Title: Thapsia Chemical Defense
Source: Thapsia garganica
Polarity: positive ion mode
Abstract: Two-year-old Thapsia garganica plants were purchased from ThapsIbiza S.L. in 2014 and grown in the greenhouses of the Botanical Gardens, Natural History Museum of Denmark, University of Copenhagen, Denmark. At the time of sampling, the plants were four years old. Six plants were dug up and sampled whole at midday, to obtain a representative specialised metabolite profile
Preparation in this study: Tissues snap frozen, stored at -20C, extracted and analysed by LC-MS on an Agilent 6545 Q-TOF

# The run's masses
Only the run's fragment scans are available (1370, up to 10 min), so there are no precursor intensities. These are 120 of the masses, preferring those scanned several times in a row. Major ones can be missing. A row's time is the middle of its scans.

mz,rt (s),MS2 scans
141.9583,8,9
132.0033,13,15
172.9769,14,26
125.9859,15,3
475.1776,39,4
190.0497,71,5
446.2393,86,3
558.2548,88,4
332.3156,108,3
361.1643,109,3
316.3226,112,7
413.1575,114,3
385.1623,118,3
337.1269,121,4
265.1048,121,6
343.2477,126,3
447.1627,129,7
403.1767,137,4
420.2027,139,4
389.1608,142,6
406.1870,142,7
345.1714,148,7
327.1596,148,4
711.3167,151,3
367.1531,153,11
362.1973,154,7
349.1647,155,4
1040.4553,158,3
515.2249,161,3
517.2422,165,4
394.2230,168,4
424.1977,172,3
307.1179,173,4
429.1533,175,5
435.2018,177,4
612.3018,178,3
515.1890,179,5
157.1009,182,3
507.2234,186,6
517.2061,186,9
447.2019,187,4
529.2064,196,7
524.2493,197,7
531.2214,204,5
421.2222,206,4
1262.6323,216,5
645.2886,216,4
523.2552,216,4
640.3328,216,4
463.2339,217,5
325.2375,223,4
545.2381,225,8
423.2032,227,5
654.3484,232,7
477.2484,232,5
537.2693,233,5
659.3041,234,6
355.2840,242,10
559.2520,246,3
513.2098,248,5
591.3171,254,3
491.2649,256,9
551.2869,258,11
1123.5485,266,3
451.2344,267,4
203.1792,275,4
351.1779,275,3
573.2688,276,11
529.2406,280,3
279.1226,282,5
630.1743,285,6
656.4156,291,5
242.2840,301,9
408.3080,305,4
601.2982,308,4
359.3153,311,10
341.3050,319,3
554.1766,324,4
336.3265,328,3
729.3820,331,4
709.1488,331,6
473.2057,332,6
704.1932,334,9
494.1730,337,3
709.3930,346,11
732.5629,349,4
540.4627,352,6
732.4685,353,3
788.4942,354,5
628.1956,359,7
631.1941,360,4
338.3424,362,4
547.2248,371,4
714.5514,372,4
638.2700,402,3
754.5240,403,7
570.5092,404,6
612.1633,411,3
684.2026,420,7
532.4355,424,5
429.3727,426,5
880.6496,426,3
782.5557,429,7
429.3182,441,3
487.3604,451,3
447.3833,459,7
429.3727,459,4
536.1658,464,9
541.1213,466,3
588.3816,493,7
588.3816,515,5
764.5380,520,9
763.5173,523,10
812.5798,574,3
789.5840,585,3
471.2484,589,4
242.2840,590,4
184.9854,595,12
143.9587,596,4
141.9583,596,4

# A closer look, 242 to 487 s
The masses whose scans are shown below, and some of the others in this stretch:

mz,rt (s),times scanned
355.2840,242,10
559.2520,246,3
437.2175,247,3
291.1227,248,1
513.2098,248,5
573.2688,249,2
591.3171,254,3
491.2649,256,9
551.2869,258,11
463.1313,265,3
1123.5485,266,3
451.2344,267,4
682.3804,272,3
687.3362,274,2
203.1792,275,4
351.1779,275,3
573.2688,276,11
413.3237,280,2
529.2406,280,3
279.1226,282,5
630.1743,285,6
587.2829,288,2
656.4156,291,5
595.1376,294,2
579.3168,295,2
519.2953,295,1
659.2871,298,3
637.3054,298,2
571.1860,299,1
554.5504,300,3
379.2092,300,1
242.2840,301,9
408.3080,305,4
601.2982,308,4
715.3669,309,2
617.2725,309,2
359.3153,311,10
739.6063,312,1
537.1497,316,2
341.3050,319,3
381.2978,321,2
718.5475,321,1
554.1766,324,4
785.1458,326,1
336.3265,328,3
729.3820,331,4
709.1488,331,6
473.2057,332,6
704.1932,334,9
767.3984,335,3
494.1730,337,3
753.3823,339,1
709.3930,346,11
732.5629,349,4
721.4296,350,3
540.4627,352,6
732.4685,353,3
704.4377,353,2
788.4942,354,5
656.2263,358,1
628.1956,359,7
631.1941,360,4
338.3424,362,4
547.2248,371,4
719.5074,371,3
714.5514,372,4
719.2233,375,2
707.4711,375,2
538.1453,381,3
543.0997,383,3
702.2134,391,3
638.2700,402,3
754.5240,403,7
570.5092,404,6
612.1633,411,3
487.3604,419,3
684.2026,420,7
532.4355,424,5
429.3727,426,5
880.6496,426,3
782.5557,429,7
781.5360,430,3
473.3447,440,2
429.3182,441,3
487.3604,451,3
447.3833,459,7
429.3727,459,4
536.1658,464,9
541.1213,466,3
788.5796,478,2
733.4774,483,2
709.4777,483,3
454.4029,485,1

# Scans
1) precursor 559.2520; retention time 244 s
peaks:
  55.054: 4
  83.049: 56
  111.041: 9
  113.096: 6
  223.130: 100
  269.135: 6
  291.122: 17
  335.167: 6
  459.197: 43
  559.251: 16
Ion C28H40NaO10+, likely [M+Na]+ of C28H40O10; structure open. (p = 0.87).
Ranked candidates for C28H40O10 [M+Na]+:
  CC=C(C)C(=O)OC(c1cc(OC)c2c(c1)OCO2)C(C)OC(=O)C(C)(O)C(C)OC(=O)CCCCCC (in silico): 16%
  not listed: 84%
Assigned peaks:
  55.054 = C4H7+
  83.049 = C5H7O+
  111.041 = C4H8NaO2+
  113.096 = C7H13O+
  223.130 = C11H20NaO3+
  269.135 = C12H22NaO5+
  291.122 = C16H19O5+
  335.167 = C13H28NaO8+
  559.251 = C28H40NaO10+ precursor

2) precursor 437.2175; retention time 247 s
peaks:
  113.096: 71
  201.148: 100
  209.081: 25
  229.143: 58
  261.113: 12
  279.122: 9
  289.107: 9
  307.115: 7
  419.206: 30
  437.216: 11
Tentative composition C23H33O8+. (p = 0.66).
Assigned peaks:
  113.096 = C7H13O+
  201.148 = C11H21O3+
  209.081 = C11H13O4+
  229.143 = C12H21O4+
  261.113 = C15H17O4+
  279.122 = C15H19O5+
  289.107 = C16H17O5+
  307.115 = C16H19O6+
  419.206 = C23H31O7+ (H2O lost)
  437.216 = C23H33O8+ precursor

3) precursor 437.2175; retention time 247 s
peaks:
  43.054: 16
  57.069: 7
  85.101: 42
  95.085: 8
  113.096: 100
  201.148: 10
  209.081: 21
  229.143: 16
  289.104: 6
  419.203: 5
Ranked ion formulas (unconfirmed): C23H33O8+ 0.82; C24H29N4O4+ 0.09. If right, neutral C23H32O8, [M+H]+. Under C23H33O8+: fragments: 419.203 C23H31O7+, 229.143 C12H21O4+, 209.081 C11H13O4+, 201.148 C11H21O3+, 113.096 C7H13O+, 95.085 C7H11+, 85.101 C6H13+, 57.069 C4H9+, 43.054 C3H7+. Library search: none.

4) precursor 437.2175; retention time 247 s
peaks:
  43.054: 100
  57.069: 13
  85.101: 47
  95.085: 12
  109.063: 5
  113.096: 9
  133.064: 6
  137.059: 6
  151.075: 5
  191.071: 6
Ranked ion formulas (unconfirmed): C23H33O8+ 0.51; C24H29N4O4+ 0.22. If right, neutral C23H32O8, [M+H]+. Under C23H33O8+: fragment formulas: 191.071 C11H11O3+, 151.075 C9H11O2+, 137.059 C8H9O2+, 133.064 C9H9O+, 113.096 C7H13O+, 95.085 C7H11+, 85.101 C6H13+, 57.069 C4H9+, 43.054 C3H7+. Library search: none.

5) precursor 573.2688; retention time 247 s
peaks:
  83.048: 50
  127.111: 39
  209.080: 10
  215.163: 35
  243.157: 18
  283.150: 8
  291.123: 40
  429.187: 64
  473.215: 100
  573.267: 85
[M+Na]+ of C29H42O10, probably Neohelmanthicin B, CC=C(C)C(=O)OC(c1cc(OC)c2c(c1)OCO2)C(C)OC(=O)C(C)(O)C(C)OC(=O)CCCCCCC. (p = 0.74). Likely class: Benzodioxoles.
Ranked candidates for C29H42O10 [M+Na]+:
  Neohelmanthicin B, CC=C(C)C(=O)OC(c1cc(OC)c2c(c1)OCO2)C(C)OC(=O)C(C)(O)C(C)OC(=O)CCCCCCC: 74%
  not listed: 26%
Assigned peaks:
  83.048 = C5H7O+ (piece *C(=O)C(C)=CC)
  127.111 = C8H15O+ (piece *C(=O)CCCCCCC)
  209.080 = C11H13O4+
  215.163 = C12H23O3+ (piece *C(C)(O)C(C)OC(=O)CCCCCCC)
  283.150 = C13H24NaO5+
  291.123 = C16H19O5+ (piece *C(C)C(OC(=O)C(C)=CC)c1cc(OC)c2c(c1)OCO2)
  573.267 = C29H42NaO10+ precursor

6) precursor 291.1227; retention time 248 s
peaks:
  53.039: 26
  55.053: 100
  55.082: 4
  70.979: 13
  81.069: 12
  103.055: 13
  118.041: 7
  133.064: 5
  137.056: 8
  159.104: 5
Tentative composition C16H19O5+. (p = 0.78).
Ranked candidates for C16H18O5 [M+H]+:
  C=C(C)COC(=O)c1ccccc1C(=O)OCC1(C)CO1: 27%
  not listed: 73%
Assigned peaks:
  53.039 = C4H5+
  55.053 = C4H7+
  81.069 = C6H9+
  103.055 = C8H7+
  133.064 = C9H9O+

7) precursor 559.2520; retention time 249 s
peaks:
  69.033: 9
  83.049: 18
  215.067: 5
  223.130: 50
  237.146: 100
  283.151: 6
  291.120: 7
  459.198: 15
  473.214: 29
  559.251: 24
Tentative composition C28H40NaO10+. (p = 0.61).
Assigned peaks:
  69.033 = C4H5O+
  83.049 = C5H7O+
  215.067 = C11H12NaO3+
  223.130 = C11H20NaO3+
  237.146 = C12H22NaO3+
  283.151 = C13H24NaO5+
  559.251 = C28H40NaO10+ precursor

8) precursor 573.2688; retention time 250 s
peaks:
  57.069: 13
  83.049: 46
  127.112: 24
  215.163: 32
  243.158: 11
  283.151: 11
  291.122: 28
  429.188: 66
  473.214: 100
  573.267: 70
[M+Na]+ of C29H42O10, probably Neohelmanthicin B, CC=C(C)C(=O)OC(c1cc(OC)c2c(c1)OCO2)C(C)OC(=O)C(C)(O)C(C)OC(=O)CCCCCCC. (p = 0.74). Likely class: Benzodioxoles.
Ranked candidates for C29H42O10 [M+Na]+:
  Neohelmanthicin B, CC=C(C)C(=O)OC(c1cc(OC)c2c(c1)OCO2)C(C)OC(=O)C(C)(O)C(C)OC(=O)CCCCCCC: 74%
  not listed: 26%
Assigned peaks:
  57.069 = C4H9+
  83.049 = C5H7O+ (piece *C(=O)C(C)=CC)
  127.112 = C8H15O+ (piece *C(=O)CCCCCCC)
  215.163 = C12H23O3+ (piece *C(C)(O)C(C)OC(=O)CCCCCCC)
  243.158 = C13H23O4+ (piece *C(=O)C(C)(O)C(C)OC(=O)CCCCCCC)
  291.122 = C16H19O5+ (piece *C(C)C(OC(=O)C(C)=CC)c1cc(OC)c2c(c1)OCO2)
  573.267 = C29H42NaO10+ precursor

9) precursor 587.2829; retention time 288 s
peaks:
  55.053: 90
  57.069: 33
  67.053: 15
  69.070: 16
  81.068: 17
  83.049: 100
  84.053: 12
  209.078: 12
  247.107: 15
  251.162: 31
Ion C30H44NaO10+, likely [M+Na]+ of C30H44O10; structure open. (p = 0.85).
Ranked candidates for C30H44O10 [M+Na]+:
  CC=C(C)C(=O)OC(c1cc(OC)c2c(c1)OCO2)C(C)OC(=O)C(C)(O)C(C)OC(=O)CCCCCCCC (in silico): 15%
  not listed: 85%
Assigned peaks:
  55.053 = C4H7+
  57.069 = C4H9+
  67.053 = C5H7+
  69.070 = C5H9+
  83.049 = C5H7O+
  209.078 = C9H14NaO4+

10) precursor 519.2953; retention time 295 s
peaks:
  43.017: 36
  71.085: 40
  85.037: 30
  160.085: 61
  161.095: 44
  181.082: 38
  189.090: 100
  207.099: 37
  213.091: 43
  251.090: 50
Tentative composition C29H43O8+. This scan alone may not settle the call. (p = 0.76).
Assigned peaks:
  43.017 = C2H3O+
  71.085 = C5H11+
  161.095 = C11H13O+
  189.090 = C12H13O2+
  213.091 = C14H13O2+
  251.090 = C13H15O5+

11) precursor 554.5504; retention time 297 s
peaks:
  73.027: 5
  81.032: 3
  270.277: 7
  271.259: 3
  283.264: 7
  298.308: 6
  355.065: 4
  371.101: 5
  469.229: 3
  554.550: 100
Tentative composition C35H72NO3+.

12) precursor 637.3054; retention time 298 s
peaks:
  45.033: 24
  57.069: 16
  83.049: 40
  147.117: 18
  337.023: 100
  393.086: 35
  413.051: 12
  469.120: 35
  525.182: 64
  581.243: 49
Tentatively CC(C)(C)c1ccc(OP2(=O)OCC3(CO2)COP(=O)(Oc2ccc(C(C)(C)C)cc2C(C)(C)C)OC3)c(C(C)(C)C)c1 (C33H50O8P2, [M+H]+). (p = 0.61).
Ranked candidates for C33H50O8P2 [M+H]+:
  CC(C)(C)c1ccc(OP2(=O)OCC3(CO2)COP(=O)(Oc2ccc(C(C)(C)C)cc2C(C)(C)C)OC3)c(C(C)(C)C)c1: 61%
  not listed: 39%
Assigned peaks:
  45.033 = C2H5O+
  57.069 = C4H9+
  83.049 = C5H7O+
  147.117 = C11H15+
  337.023 = C11H15O8P2+
  393.086 = C15H23O8P2+
  413.051 = C17H19O8P2+
  469.120 = C21H27O8P2+
  525.182 = C25H35O8P2+
  581.243 = C29H43O8P2+ (C4H8 lost)

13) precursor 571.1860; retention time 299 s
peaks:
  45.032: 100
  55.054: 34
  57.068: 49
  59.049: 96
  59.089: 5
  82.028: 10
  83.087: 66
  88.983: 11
Fragments with one fitting formula: 59.049 C3H7O+, 55.054 C4H7+, 45.032 C2H5O+. Formula: undetermined. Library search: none.

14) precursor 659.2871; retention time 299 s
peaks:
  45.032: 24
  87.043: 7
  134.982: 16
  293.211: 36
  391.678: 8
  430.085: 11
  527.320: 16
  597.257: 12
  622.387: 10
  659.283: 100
Comes out with scan 12, and together they fit one molecule, C33H50O8P2, as [M+H]+ there and [M+Na]+ here. Without that clue: Fragments with one fitting formula: 87.043 C4H7O2+, 45.032 C2H5O+. Formula: undetermined. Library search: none.

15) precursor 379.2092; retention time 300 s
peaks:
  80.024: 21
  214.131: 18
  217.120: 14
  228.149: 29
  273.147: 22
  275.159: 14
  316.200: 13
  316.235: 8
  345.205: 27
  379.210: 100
Ion C19H32NaO6+, likely [M+Na]+ of C19H32O6; structure open. (p = 0.73).
Assigned peaks:
  214.131 = C13H19NaO+•
  217.120 = C12H18NaO2+
  316.200 = C18H29NaO3+•
  379.210 = C19H32NaO6+ precursor

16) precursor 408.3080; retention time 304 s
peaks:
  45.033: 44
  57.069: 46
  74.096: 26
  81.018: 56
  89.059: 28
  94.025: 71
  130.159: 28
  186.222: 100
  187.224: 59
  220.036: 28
Fragments with one fitting formula: 130.159 C8H20N+, 89.059 C4H9O2+, 74.096 C4H12N+, 57.069 C4H9+, 45.033 C2H5O+. Commonly read as 89.059 (polyethylene glycol unit), though other structures fit. Formula: undetermined. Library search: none.

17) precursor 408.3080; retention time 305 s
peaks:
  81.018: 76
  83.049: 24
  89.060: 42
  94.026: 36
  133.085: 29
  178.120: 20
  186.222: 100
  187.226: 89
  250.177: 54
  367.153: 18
Tentative composition C24H42NO4+. The call may need more than this one scan. (p = 0.54).
Assigned peaks:
  83.049 = C5H7O+
  186.222 = C12H28N+

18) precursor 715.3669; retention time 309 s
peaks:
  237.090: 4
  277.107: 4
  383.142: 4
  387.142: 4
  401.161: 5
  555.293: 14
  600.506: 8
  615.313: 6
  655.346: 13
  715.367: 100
Tentative composition C37H56NaO12+. (p = 0.81).
Assigned peaks:
  277.107 = C15H17O5+
  401.161 = C22H25O7+
  715.367 = C37H56NaO12+ precursor

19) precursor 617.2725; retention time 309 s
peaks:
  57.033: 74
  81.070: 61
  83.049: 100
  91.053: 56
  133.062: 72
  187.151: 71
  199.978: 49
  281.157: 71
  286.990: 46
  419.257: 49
Fragments with one fitting formula: 81.070 C6H9+, 57.033 C3H5O+. Formula: undetermined. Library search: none.

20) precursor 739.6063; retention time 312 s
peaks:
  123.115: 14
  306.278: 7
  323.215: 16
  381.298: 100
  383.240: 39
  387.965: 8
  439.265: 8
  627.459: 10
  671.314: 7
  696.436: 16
Tentative composition C42H84NaO8+. This scan alone may not settle the call. (p = 0.63)

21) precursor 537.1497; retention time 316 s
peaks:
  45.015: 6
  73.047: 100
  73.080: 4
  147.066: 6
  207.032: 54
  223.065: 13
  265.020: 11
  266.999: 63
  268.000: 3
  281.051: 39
Likely siloxane background ion. (p = 0.95)

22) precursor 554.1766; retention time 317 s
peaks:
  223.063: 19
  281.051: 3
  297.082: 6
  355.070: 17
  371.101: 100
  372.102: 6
Likely siloxane background ion. (p = 0.95)

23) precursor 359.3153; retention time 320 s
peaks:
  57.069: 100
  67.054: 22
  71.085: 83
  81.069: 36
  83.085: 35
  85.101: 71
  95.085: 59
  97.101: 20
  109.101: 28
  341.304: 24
[M+H]+ of MG 18:0, C21H42O4; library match, given at the level the spectrum supports. Branching and the place of the chain on the backbone are not determined. (monoacylglycerol).
Assigned peaks:
  57.069 = C4H9+
  67.054 = C5H7+
  71.085 = C5H11+
  81.069 = C6H9+
  83.085 = C6H11+
  85.101 = C6H13+
  95.085 = C7H11+
  97.101 = C7H13+
  109.101 = C8H13+
  341.304 = C21H41O3+ (H2O lost)

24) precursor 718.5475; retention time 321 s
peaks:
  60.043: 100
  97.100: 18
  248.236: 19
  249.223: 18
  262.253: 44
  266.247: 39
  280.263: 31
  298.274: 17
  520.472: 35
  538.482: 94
Ion C39H76NO10+, likely [M+H]+ of C39H75NO10; structure open. (p = 0.92).
Assigned peaks:
  60.043 = C2H6NO+
  97.100 = C7H13+
  248.236 = C17H30N+
  249.223 = C17H29O+
  262.253 = C18H32N+
  266.247 = C17H32NO+
  280.263 = C18H34NO+
  298.274 = C18H36NO2+
  520.472 = C33H62NO3+
  538.482 = C33H64NO4+

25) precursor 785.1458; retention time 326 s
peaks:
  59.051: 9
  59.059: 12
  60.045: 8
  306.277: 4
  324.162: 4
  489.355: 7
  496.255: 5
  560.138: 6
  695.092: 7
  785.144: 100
Fragments with one fitting formula: 60.045 C2H6NO+, 59.059 C2H7N2+. Formula: undetermined. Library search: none.

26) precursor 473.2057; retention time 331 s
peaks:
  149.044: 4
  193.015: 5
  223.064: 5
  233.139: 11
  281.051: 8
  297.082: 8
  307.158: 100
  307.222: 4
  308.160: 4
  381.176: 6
Ranked ion formulas (unconfirmed): C20H33N4O7S+ 0.17. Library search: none.

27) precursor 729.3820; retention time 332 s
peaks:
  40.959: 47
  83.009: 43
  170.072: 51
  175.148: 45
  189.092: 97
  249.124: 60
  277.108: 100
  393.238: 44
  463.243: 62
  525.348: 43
Tentative composition C38H58NaO12+. This scan alone may not settle the call. (p = 0.82).
Assigned peaks:
  83.009 = C2H4NaO2+
  170.072 = C12H10O+•
  175.148 = C13H19+
  189.092 = C12H13O2+
  249.124 = C16H18NaO+
  277.108 = C15H17O5+
  393.238 = C24H34NaO3+
  463.243 = C27H36NaO5+

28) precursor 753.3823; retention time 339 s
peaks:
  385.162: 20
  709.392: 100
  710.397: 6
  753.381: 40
Neutral losses: CO2 to 709.392. Ranked ion formulas (unconfirmed): C40H58NaO12+ 0.26. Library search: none.

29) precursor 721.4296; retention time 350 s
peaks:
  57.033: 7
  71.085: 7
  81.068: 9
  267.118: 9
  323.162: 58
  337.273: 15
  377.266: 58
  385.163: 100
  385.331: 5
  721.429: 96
Fragments with one fitting formula: 71.085 C5H11+, 57.033 C3H5O+. Formula: undetermined. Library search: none.

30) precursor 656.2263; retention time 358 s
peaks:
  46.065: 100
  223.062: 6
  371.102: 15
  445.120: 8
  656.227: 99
Fragments with one fitting formula: 46.065 C2H8N+. Ranked ion formulas (unconfirmed): C40H34NO8+ 0.13. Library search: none.

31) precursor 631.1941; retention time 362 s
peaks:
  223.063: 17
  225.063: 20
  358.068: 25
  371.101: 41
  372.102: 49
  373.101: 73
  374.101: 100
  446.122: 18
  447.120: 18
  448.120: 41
Likely siloxane background ion. This scan alone may not settle the call. (p = 0.93)

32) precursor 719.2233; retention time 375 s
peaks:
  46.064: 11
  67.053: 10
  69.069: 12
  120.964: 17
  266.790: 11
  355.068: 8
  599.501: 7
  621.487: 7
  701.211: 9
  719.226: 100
Neutral losses: H2O to 701.211. Fragments with one fitting formula: 69.069 C5H9+, 46.064 C2H8N+. Formula: undetermined. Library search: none.

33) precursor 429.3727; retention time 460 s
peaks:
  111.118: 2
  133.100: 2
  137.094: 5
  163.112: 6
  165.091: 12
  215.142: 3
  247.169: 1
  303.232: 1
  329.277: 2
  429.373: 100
Tentative composition C29H49O2+. (p = 0.79).
Assigned peaks:
  111.118 = C8H15+
  133.100 = C10H13+
  163.112 = C11H15O+
  165.091 = C10H13O2+
  215.142 = C15H19O+
  247.169 = C16H23O2+
  303.232 = C20H31O2+
  429.373 = C29H49O2+ precursor

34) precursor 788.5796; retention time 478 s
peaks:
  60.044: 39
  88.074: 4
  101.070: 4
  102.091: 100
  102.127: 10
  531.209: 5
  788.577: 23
Fragments with one fitting formula: 102.127 C6H16N+, 60.044 C2H6NO+. Formula: undetermined. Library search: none.

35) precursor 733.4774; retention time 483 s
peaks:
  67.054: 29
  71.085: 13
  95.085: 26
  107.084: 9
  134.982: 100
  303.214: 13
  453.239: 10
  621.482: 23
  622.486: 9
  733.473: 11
A weak lead: PA 37:4, C40H71O8P, [M+Na]+. This ion alone may not settle the call. (p = 0.64).
Assigned peaks:
  67.054 = C5H7+
  71.085 = C5H11+
  95.085 = C7H11+
  107.084 = C8H11+
  134.982 = CH5NaO4P+
  733.473 = C40H71NaO8P+ precursor

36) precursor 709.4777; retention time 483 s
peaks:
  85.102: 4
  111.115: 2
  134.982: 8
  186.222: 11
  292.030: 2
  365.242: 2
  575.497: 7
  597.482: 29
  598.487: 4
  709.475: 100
[M+Na]+ of C38H71O8P; probably CCCCCC=CCC=CCCCCCCCC(=O)OC(COC(=O)CCCCCCCCCCCCCCC)COP(=O)(O)OC or a near isomer. (p = 0.75).
Ranked candidates for C38H71O8P [M+Na]+:
  CCCCCC=CCC=CCCCCCCCC(=O)OC(COC(=O)CCCCCCCCCCCCCCC)COP(=O)(O)OC: 22%
  not listed: 78%
Assigned peaks:
  85.102 = C6H13+
  134.982 = CH5NaO4P+
  709.475 = C38H71NaO8P+ precursor

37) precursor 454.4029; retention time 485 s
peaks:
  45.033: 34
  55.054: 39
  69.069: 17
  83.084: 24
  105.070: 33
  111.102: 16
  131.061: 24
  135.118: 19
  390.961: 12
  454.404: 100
Tentative composition C31H52NO+. This scan alone may not settle the call. (p = 0.86).
Assigned peaks:
  45.033 = C2H5O+
  55.054 = C4H7+
  69.069 = C5H9+
  83.084 = C6H11+
  105.070 = C8H9+
  135.118 = C10H15+
  454.404 = C31H52NO+ precursor

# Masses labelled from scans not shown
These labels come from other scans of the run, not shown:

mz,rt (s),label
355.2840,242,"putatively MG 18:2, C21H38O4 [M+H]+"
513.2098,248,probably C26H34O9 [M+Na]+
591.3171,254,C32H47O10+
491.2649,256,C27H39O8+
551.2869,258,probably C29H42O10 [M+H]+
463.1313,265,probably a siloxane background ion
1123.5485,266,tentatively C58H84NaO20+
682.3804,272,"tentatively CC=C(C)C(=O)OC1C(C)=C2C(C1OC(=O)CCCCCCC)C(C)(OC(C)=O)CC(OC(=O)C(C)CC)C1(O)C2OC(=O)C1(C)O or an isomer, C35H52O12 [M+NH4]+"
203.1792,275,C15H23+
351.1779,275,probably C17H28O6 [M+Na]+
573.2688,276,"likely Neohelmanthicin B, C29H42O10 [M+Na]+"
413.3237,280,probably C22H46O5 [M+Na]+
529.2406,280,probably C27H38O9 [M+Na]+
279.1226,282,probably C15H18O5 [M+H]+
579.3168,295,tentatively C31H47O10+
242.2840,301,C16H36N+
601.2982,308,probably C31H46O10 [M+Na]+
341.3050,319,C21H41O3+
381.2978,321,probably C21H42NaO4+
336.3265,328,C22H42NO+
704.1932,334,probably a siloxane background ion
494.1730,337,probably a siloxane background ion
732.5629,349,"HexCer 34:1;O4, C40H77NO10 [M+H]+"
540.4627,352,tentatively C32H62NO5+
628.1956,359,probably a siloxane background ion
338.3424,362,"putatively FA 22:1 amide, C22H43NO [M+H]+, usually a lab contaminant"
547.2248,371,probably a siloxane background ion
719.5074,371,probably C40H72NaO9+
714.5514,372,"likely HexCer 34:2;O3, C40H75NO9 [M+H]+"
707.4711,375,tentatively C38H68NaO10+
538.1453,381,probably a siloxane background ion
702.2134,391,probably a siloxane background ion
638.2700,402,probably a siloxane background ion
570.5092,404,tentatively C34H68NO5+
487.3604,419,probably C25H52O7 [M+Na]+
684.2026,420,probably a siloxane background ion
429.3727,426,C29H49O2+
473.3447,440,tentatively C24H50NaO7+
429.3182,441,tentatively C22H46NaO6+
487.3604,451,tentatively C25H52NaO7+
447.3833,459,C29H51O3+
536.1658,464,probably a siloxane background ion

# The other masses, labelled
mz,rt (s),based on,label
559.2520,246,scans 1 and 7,probably C28H40O10 [M+Na]+
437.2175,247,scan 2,tentatively C23H33O8+
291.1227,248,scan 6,tentatively C16H19O5+
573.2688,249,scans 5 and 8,"likely Neohelmanthicin B, C29H42O10 [M+Na]+"
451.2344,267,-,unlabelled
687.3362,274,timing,probably [M+Na]+ of the molecule that gives 682.3804 (C35H52O12)
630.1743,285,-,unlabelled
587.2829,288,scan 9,probably C30H44O10 [M+Na]+
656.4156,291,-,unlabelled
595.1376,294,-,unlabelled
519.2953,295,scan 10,tentatively C29H43O8+
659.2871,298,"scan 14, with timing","probably [M+Na]+ of the molecule that gives 637.3054 (C33H50O8P2), usually a lab contaminant"
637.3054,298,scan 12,"tentatively CC(C)(C)c1ccc(OP2(=O)OCC3(CO2)COP(=O)(Oc2ccc(C(C)(C)C)cc2C(C)(C)C)OC3)c(C(C)(C)C)c1, C33H50O8P2 [M+H]+, usually a lab contaminant"
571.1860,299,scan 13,unlabelled
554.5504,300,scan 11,tentatively C35H72NO3+
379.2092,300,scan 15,probably C19H32O6 [M+Na]+
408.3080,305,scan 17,tentatively C24H42NO4+
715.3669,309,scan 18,tentatively C37H56NaO12+
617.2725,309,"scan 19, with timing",probably [M+K]+ of the molecule that gives 601.2982 (C31H46O10)
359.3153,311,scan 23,"putatively MG 18:0, C21H42O4 [M+H]+"
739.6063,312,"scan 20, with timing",probably [2M+Na]+ of the molecule that gives 359.3153 (putatively MG 18:0)
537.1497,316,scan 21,probably a siloxane background ion
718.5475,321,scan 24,probably C39H75NO10 [M+H]+
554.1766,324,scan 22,probably a siloxane background ion
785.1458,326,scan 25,unlabelled
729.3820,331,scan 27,tentatively C38H58NaO12+
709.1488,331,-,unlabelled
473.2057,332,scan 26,unlabelled
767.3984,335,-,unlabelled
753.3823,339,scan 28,unlabelled
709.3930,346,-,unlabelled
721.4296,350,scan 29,unlabelled
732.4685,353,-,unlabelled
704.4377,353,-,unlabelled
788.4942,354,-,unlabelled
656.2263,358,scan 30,unlabelled
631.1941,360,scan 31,probably a siloxane background ion
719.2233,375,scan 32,unlabelled
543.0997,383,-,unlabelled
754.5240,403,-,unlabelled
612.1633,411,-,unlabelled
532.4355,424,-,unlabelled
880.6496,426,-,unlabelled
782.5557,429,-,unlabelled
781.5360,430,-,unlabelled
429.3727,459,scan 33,tentatively C29H49O2+
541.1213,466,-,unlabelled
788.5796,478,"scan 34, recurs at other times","unlabelled (perhaps background, or a peak's tail)"
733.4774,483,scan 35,"tentatively PA 37:4, C40H71O8P [M+Na]+"
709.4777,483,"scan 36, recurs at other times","likely CCCCCC=CCC=CCCCCCCCC(=O)OC(COC(=O)CCCCCCCCCCCCCCC)COP(=O)(O)OC or an isomer, C38H71O8P [M+Na]+ (perhaps background, or a peak's tail)"
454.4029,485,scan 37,tentatively C31H52NO+

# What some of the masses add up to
- At 272 s, 2 masses probably come from one molecule, tentatively CC=C(C)C(=O)OC1C(C)=C2C(C1OC(=O)CCCCCCC)C(C)(OC(C)=O)CC(OC(=O)C(C)CC)C1(O)C2OC(=O)C1(C)O or an isomer (C35H52O12): 682.3804 [M+NH4]+ and 687.3362 [M+Na]+.
- At 298 s, 2 masses probably come from one molecule, tentatively CC(C)(C)c1ccc(OP2(=O)OCC3(CO2)COP(=O)(Oc2ccc(C(C)(C)C)cc2C(C)(C)C)OC3)c(C(C)(C)C)c1 (C33H50O8P2), usually a lab contaminant: 637.3054 [M+H]+ and 659.2871 [M+Na]+.
- At 308 s, 2 masses probably come from one molecule, C31H46O10: 601.2982 [M+Na]+ and 617.2725 [M+K]+.
- At 311 s, 2 masses probably come from one molecule, putatively MG 18:0 (C21H42O4): 359.3153 [M+H]+ and 739.6063 [2M+Na]+.